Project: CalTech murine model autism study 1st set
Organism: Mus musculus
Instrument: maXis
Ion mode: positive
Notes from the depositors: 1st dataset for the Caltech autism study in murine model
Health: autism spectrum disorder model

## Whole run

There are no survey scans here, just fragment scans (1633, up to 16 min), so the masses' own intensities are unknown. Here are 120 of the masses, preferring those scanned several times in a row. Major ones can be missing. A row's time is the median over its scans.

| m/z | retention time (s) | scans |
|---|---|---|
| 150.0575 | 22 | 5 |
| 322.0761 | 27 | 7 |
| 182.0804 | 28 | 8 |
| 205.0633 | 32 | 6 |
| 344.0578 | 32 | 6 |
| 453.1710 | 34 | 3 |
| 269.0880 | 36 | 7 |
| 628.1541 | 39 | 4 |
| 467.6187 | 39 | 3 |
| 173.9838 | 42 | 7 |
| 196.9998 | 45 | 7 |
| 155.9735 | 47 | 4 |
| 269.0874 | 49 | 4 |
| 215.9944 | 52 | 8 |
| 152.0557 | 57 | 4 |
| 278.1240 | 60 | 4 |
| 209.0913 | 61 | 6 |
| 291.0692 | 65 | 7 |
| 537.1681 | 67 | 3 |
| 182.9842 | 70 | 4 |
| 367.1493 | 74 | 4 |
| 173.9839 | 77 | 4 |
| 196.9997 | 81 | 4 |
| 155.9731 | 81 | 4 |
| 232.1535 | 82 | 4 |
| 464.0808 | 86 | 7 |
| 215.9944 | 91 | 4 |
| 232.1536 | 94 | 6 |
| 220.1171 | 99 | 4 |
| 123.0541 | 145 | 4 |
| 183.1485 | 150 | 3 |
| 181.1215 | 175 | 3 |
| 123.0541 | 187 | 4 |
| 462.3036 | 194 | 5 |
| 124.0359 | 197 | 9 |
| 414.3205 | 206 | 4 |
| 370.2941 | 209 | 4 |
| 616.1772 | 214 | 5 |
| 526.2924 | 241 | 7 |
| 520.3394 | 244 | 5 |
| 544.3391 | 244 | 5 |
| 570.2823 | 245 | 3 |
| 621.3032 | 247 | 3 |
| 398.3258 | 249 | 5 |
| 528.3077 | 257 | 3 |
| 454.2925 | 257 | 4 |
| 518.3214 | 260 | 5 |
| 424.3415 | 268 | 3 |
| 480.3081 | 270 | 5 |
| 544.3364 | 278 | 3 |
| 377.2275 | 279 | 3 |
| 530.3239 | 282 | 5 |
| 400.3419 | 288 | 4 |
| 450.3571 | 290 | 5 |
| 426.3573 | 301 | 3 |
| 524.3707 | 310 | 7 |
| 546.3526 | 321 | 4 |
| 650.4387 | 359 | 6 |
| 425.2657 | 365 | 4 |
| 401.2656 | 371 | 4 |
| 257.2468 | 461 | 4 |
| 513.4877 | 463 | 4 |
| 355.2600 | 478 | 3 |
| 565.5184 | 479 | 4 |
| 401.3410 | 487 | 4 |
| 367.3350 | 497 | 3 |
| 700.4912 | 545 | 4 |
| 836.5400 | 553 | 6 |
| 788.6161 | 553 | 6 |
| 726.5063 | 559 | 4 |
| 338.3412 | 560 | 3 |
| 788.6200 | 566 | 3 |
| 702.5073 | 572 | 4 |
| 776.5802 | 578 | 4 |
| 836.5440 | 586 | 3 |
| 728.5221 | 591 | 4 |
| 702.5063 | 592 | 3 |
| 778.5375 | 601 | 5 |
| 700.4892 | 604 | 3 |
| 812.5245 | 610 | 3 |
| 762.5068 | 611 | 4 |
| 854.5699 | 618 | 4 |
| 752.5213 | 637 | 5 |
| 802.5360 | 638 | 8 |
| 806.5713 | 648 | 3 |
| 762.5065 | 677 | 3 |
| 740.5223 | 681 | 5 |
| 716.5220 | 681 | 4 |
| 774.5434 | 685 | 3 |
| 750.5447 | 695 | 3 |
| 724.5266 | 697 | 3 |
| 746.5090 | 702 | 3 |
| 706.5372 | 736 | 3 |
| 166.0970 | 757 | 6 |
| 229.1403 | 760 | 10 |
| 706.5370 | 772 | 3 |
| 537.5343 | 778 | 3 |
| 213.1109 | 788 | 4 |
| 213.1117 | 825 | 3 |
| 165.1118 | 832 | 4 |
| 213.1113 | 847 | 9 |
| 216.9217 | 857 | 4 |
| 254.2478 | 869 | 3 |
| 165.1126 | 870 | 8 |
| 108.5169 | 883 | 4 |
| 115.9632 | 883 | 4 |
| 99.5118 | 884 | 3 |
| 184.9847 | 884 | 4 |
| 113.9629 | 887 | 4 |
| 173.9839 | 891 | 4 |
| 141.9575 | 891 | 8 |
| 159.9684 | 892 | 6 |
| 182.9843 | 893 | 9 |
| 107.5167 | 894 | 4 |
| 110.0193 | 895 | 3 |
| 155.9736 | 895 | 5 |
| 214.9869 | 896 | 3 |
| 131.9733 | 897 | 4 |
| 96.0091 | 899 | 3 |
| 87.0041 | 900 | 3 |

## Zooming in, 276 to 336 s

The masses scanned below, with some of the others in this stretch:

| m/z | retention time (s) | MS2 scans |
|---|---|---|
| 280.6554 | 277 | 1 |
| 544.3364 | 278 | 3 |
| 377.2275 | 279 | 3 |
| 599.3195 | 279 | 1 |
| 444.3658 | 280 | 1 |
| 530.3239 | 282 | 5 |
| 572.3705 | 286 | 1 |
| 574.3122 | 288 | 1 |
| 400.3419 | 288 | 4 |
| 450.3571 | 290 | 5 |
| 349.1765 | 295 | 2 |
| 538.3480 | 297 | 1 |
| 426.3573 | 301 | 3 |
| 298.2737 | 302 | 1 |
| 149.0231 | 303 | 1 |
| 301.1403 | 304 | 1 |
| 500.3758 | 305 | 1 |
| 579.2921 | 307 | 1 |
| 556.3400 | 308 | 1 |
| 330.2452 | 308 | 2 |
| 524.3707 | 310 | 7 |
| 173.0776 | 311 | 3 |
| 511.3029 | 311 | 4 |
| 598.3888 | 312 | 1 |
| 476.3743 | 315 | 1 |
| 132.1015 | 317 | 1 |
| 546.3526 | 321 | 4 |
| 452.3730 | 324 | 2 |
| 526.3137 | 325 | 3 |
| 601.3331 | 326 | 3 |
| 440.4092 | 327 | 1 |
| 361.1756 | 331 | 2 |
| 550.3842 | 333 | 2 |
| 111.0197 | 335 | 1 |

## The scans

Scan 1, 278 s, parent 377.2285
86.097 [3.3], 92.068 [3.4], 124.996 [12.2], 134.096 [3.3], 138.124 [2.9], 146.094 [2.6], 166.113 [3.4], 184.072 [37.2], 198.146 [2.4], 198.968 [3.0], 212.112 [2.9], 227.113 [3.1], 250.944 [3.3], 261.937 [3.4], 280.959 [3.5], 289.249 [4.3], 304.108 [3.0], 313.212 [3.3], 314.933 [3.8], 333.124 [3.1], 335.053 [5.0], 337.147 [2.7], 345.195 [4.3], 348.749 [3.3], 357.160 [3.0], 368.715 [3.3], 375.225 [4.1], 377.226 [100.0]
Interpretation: Fragments with one fitting formula: 134.096 C9H12N+, 86.097 C5H12N+.

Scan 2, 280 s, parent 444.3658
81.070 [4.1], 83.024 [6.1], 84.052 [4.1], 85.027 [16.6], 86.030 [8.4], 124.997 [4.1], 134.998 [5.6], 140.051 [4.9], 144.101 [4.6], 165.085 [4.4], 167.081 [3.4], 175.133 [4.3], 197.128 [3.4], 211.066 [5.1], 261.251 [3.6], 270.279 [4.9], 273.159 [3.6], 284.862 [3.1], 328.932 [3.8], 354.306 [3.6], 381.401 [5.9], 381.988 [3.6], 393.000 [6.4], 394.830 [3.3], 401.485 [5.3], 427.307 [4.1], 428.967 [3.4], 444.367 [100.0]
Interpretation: Fragments are those of a acylcarnitine. Mass fits CAR 18:0;O, C25H49NO5, as [M+H]+.
Peak formulas, by exact mass: 81.070 = C6H9+; 144.101 = C7H14NO2+; 175.133 = C9H19O3+; 270.279 = C17H36NO+; 444.367 = C25H50NO5+ (precursor)

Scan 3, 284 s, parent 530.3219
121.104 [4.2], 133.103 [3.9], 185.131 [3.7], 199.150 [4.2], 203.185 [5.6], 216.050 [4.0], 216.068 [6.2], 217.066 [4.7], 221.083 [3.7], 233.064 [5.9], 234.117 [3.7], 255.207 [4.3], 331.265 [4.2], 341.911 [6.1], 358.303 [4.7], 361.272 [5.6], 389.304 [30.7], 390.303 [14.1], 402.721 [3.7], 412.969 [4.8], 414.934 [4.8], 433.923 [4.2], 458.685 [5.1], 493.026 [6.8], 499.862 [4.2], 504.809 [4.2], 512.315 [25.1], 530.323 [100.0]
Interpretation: Level 3: LPE 22:4 | C27H48NO7P | [M+H]+. The chain is known only by its carbons and double bonds.
Peak formulas, by exact mass: 185.131 = C14H17+; 221.083 = C15H11NO+•; 361.272 = C23H37O3+; 389.304 = C25H41O3+; 530.323 = C27H49NO7P+ (precursor)

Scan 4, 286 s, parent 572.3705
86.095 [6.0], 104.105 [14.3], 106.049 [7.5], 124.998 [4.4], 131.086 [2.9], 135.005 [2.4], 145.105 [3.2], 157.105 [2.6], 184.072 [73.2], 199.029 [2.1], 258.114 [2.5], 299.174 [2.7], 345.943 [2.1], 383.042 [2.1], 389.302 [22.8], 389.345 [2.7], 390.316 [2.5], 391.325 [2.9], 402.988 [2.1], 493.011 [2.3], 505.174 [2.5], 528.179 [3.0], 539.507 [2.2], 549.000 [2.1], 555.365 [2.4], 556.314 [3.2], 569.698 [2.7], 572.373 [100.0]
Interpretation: [M+H]+ of LPC 22:4, C30H54NO7P (rule-based lipid annotation).
Peak formulas, by exact mass: 86.095 = C5H12N+; 106.049 = C3H8NO3+; 131.086 = C10H11+; 184.072 = C5H15NO4P+; 389.302 = C25H41O3+; 572.373 = C30H55NO7P+ (precursor)

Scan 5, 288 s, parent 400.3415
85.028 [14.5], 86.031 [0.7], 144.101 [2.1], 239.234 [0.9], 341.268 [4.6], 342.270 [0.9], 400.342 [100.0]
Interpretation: CAR 16:0, C23H45NO4, [M+H]+; acylcarnitine by its class-specific fragments.
Peak formulas, by exact mass: 85.028 = C4H5O2+; 144.101 = C7H14NO2+; 239.234 = C16H31O+; 341.268 = C20H37O4+ (C3H9N lost); 400.342 = C23H46NO4+ (precursor)

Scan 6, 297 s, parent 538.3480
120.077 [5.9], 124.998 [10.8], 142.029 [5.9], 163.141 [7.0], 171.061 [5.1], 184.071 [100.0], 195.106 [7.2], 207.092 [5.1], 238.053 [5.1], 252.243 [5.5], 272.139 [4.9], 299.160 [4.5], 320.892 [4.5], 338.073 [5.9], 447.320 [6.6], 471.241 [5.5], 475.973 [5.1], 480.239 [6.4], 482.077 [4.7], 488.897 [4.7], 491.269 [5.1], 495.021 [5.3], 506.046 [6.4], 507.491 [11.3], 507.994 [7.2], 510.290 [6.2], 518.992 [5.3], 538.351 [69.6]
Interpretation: Composition C26H53NO8P+; not identified further. Likely class: Glycerophospholipids.
Peak formulas, by exact mass: 124.998 = C2H6O4P+; 272.139 = C13H23NO3P+; 299.160 = C12H28O6P+; 447.320 = C24H48O5P+ (C2H5NO3 lost); 538.351 = C26H53NO8P+ (precursor)

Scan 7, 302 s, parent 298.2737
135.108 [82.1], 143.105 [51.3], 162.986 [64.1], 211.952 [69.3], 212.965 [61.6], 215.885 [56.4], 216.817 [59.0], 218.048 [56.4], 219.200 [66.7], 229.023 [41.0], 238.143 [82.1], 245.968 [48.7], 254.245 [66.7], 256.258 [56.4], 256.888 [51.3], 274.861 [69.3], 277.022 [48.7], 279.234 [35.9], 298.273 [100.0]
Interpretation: Composition C18H36NO2+; not identified further. Some main peaks are unassigned, so the spectrum may be mixed.

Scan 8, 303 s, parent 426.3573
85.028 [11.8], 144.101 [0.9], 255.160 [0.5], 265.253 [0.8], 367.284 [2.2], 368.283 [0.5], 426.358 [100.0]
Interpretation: Fragments are those of a acylcarnitine. Mass fits CAR 18:1, C25H47NO4, as [M+H]+.
Peak formulas, by exact mass: 85.028 = C4H5O2+; 144.101 = C7H14NO2+; 265.253 = C18H33O+; 367.284 = C22H39O4+ (C3H9N lost); 426.358 = C25H48NO4+ (precursor)

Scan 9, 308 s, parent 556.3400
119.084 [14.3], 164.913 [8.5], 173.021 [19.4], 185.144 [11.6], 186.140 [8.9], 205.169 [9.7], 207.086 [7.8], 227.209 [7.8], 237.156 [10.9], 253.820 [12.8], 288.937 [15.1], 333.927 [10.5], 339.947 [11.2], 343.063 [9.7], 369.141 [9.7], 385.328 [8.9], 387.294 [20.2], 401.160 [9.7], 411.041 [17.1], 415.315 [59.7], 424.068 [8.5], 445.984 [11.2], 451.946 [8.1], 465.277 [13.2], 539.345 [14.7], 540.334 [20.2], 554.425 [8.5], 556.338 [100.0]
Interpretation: LPE 24:5, C29H50NO7P, [M+H]+; lysophosphatidylethanolamine by its class-specific fragments.
Peak formulas, by exact mass: 173.021 = C3H10O6P+; 385.328 = C23H45O4+; 401.160 = C18H28NO7P+•; 556.338 = C29H51NO7P+ (precursor)

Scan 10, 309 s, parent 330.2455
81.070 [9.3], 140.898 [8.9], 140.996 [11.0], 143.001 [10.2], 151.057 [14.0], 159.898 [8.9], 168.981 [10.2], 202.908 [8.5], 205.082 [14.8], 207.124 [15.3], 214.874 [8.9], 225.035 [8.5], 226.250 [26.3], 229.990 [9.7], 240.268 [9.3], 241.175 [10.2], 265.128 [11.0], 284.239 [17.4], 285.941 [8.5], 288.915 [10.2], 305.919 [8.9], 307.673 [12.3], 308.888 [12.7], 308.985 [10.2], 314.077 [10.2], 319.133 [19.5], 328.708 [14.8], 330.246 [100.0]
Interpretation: Mass differences fit CH2O2 to 284.239. Fragments with one fitting formula: 81.070 C6H9+.

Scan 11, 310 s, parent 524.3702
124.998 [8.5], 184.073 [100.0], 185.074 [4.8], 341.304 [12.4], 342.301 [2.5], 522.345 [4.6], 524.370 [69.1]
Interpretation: Composition C26H55NO7P+; not identified further.
Peak formulas, by exact mass: 124.998 = C2H6O4P+; 184.073 = C5H15NO4P+; 341.304 = C21H41O3+; 524.370 = C26H55NO7P+ (precursor)

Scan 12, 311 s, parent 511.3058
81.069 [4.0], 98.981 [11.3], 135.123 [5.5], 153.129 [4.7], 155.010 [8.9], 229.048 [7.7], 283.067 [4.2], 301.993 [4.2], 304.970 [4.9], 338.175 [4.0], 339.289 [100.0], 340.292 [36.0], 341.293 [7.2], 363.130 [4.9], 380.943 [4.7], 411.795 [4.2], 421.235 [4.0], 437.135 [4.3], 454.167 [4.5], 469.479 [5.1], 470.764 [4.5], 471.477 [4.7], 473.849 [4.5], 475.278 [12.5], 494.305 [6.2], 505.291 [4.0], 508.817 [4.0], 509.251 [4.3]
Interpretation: Ion formula probably C28H47O6S+.
Peak formulas, by exact mass: 229.048 = C13H9O4+; 339.289 = C21H39O3+

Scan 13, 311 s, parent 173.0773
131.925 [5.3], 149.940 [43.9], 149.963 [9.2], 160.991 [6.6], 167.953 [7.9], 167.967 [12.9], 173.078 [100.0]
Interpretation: Ion formula probably C6H14NaO4+.

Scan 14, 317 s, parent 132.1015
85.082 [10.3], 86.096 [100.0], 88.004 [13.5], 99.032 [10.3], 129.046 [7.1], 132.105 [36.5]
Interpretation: C6H14NO2+; most likely C6H13NO2 as [M+H]+. No structure assigned. Likely class: Carboxylic acids and derivatives.
Peak formulas, by exact mass: 86.096 = C5H12N+ (CH2O2 lost)

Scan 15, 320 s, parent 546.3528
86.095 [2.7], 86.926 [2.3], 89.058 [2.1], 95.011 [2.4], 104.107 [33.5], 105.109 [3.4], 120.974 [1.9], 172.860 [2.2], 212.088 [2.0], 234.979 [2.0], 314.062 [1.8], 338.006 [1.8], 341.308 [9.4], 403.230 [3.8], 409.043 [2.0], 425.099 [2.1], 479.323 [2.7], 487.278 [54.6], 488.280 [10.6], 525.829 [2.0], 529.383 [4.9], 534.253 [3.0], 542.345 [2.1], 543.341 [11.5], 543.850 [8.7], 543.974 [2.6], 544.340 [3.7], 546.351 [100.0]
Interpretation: Likely the lipid LPC 18:0 (C26H54NO7P, [M+Na]+).
Peak formulas, by exact mass: 95.011 = C3H4NaO2+; 104.107 = C5H14NO+; 341.308 = C24H39N+•; 487.278 = C23H45NaO7P+ (C3H9N lost); 546.351 = C26H54NNaO7P+ (precursor)

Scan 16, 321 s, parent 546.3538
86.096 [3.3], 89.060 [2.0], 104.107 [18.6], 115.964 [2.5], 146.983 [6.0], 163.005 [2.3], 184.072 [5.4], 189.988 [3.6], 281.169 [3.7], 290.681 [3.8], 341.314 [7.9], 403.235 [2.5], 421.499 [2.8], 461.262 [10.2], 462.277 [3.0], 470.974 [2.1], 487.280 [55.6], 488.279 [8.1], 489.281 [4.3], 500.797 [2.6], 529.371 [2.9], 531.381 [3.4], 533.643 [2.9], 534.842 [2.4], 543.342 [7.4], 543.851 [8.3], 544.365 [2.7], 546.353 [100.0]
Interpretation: Tentatively the lipid LPC 18:0 (C26H54NO7P, [M+Na]+).
Peak formulas, by exact mass: 86.096 = C5H12N+; 104.107 = C5H14NO+; 146.983 = C4H4O4P+; 281.169 = C14H26NaO4+; 461.262 = C21H43NaO7P+ (C5H11N lost); 487.280 = C23H45NaO7P+ (C3H9N lost); 546.353 = C26H54NNaO7P+ (precursor)

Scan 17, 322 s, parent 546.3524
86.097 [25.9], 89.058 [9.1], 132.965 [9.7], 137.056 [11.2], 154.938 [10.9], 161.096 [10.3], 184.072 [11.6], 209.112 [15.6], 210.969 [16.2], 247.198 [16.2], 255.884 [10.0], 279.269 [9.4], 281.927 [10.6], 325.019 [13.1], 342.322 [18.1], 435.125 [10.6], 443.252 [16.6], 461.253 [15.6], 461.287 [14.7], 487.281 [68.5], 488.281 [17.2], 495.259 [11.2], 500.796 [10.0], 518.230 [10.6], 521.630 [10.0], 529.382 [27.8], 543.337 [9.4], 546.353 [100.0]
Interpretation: Ion formula probably C26H54NNaO7P+. This scan alone may not settle the call.

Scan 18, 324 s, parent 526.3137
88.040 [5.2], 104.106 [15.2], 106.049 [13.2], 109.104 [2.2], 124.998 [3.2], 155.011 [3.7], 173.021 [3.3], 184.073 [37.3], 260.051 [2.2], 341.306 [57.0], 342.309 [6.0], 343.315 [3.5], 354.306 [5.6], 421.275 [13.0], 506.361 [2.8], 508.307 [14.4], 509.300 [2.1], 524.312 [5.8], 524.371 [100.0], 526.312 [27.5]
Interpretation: Composition C24H49NO9P+; not identified further.

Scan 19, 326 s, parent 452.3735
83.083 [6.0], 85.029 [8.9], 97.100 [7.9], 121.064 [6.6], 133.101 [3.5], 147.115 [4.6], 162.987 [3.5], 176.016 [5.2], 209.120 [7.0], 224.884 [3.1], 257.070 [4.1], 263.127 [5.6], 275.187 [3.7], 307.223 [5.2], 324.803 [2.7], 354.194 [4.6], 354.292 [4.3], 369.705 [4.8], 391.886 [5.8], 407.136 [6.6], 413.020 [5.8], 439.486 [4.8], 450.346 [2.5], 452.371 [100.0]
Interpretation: Ion formula probably C27H50NO4+. This scan alone may not settle the call.

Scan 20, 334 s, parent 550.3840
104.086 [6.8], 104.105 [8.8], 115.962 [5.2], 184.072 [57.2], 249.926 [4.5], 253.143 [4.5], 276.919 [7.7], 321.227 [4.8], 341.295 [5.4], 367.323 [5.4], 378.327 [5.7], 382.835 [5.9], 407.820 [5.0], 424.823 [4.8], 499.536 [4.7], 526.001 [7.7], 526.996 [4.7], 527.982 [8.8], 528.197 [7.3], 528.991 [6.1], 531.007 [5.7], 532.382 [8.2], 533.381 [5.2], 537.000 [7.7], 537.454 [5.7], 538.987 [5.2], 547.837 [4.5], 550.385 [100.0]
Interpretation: Fragments are those of a lysophosphatidylcholine. Mass fits LPC 20:1, C28H56NO7P, as [M+H]+.
Peak formulas, by exact mass: 104.105 = C5H14NO+; 184.072 = C5H15NO4P+; 253.143 = C14H21O4+; 550.385 = C28H57NO7P+ (precursor)

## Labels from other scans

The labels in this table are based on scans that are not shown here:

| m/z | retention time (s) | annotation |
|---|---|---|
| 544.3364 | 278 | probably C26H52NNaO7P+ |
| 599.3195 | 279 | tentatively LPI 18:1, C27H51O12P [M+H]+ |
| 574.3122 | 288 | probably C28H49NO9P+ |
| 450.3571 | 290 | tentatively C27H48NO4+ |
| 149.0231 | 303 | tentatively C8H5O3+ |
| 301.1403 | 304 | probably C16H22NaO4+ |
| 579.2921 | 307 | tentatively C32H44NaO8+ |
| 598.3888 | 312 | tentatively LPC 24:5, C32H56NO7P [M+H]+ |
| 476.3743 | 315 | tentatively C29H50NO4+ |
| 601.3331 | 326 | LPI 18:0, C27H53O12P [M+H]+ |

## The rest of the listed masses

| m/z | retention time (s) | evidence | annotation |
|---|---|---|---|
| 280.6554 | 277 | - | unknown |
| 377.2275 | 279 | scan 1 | unknown |
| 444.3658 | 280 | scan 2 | CAR 18:0;O, C25H49NO5 [M+H]+ |
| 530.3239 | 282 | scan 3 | LPE 22:4, C27H48NO7P [M+H]+ |
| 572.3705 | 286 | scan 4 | LPC 22:4, C30H54NO7P [M+H]+ |
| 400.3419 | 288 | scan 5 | CAR 16:0, C23H45NO4 [M+H]+ |
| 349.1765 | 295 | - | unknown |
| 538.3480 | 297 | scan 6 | C26H53NO8P+ |
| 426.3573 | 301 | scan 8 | CAR 18:1, C25H47NO4 [M+H]+ |
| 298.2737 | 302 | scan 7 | probably C18H36NO2+ (the spectrum may be mixed) |
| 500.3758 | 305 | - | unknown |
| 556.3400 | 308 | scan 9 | LPE 24:5, C29H50NO7P [M+H]+ |
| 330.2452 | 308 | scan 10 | unknown |
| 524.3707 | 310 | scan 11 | C26H55NO7P+ |
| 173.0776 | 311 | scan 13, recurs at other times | tentatively C6H14NaO4+ (perhaps background, or a peak's tail) |
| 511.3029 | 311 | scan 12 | tentatively C28H47O6S+ |
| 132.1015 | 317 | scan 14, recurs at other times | probably C6H13NO2 [M+H]+ (perhaps background, or a peak's tail) |
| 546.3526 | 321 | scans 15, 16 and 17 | likely LPC 18:0, C26H54NO7P [M+Na]+ |
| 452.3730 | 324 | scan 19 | tentatively C27H50NO4+ |
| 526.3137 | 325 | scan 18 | probably C24H49NO9P+ |
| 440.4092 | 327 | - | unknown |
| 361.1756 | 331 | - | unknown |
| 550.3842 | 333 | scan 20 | LPC 20:1, C28H56NO7P [M+H]+ |
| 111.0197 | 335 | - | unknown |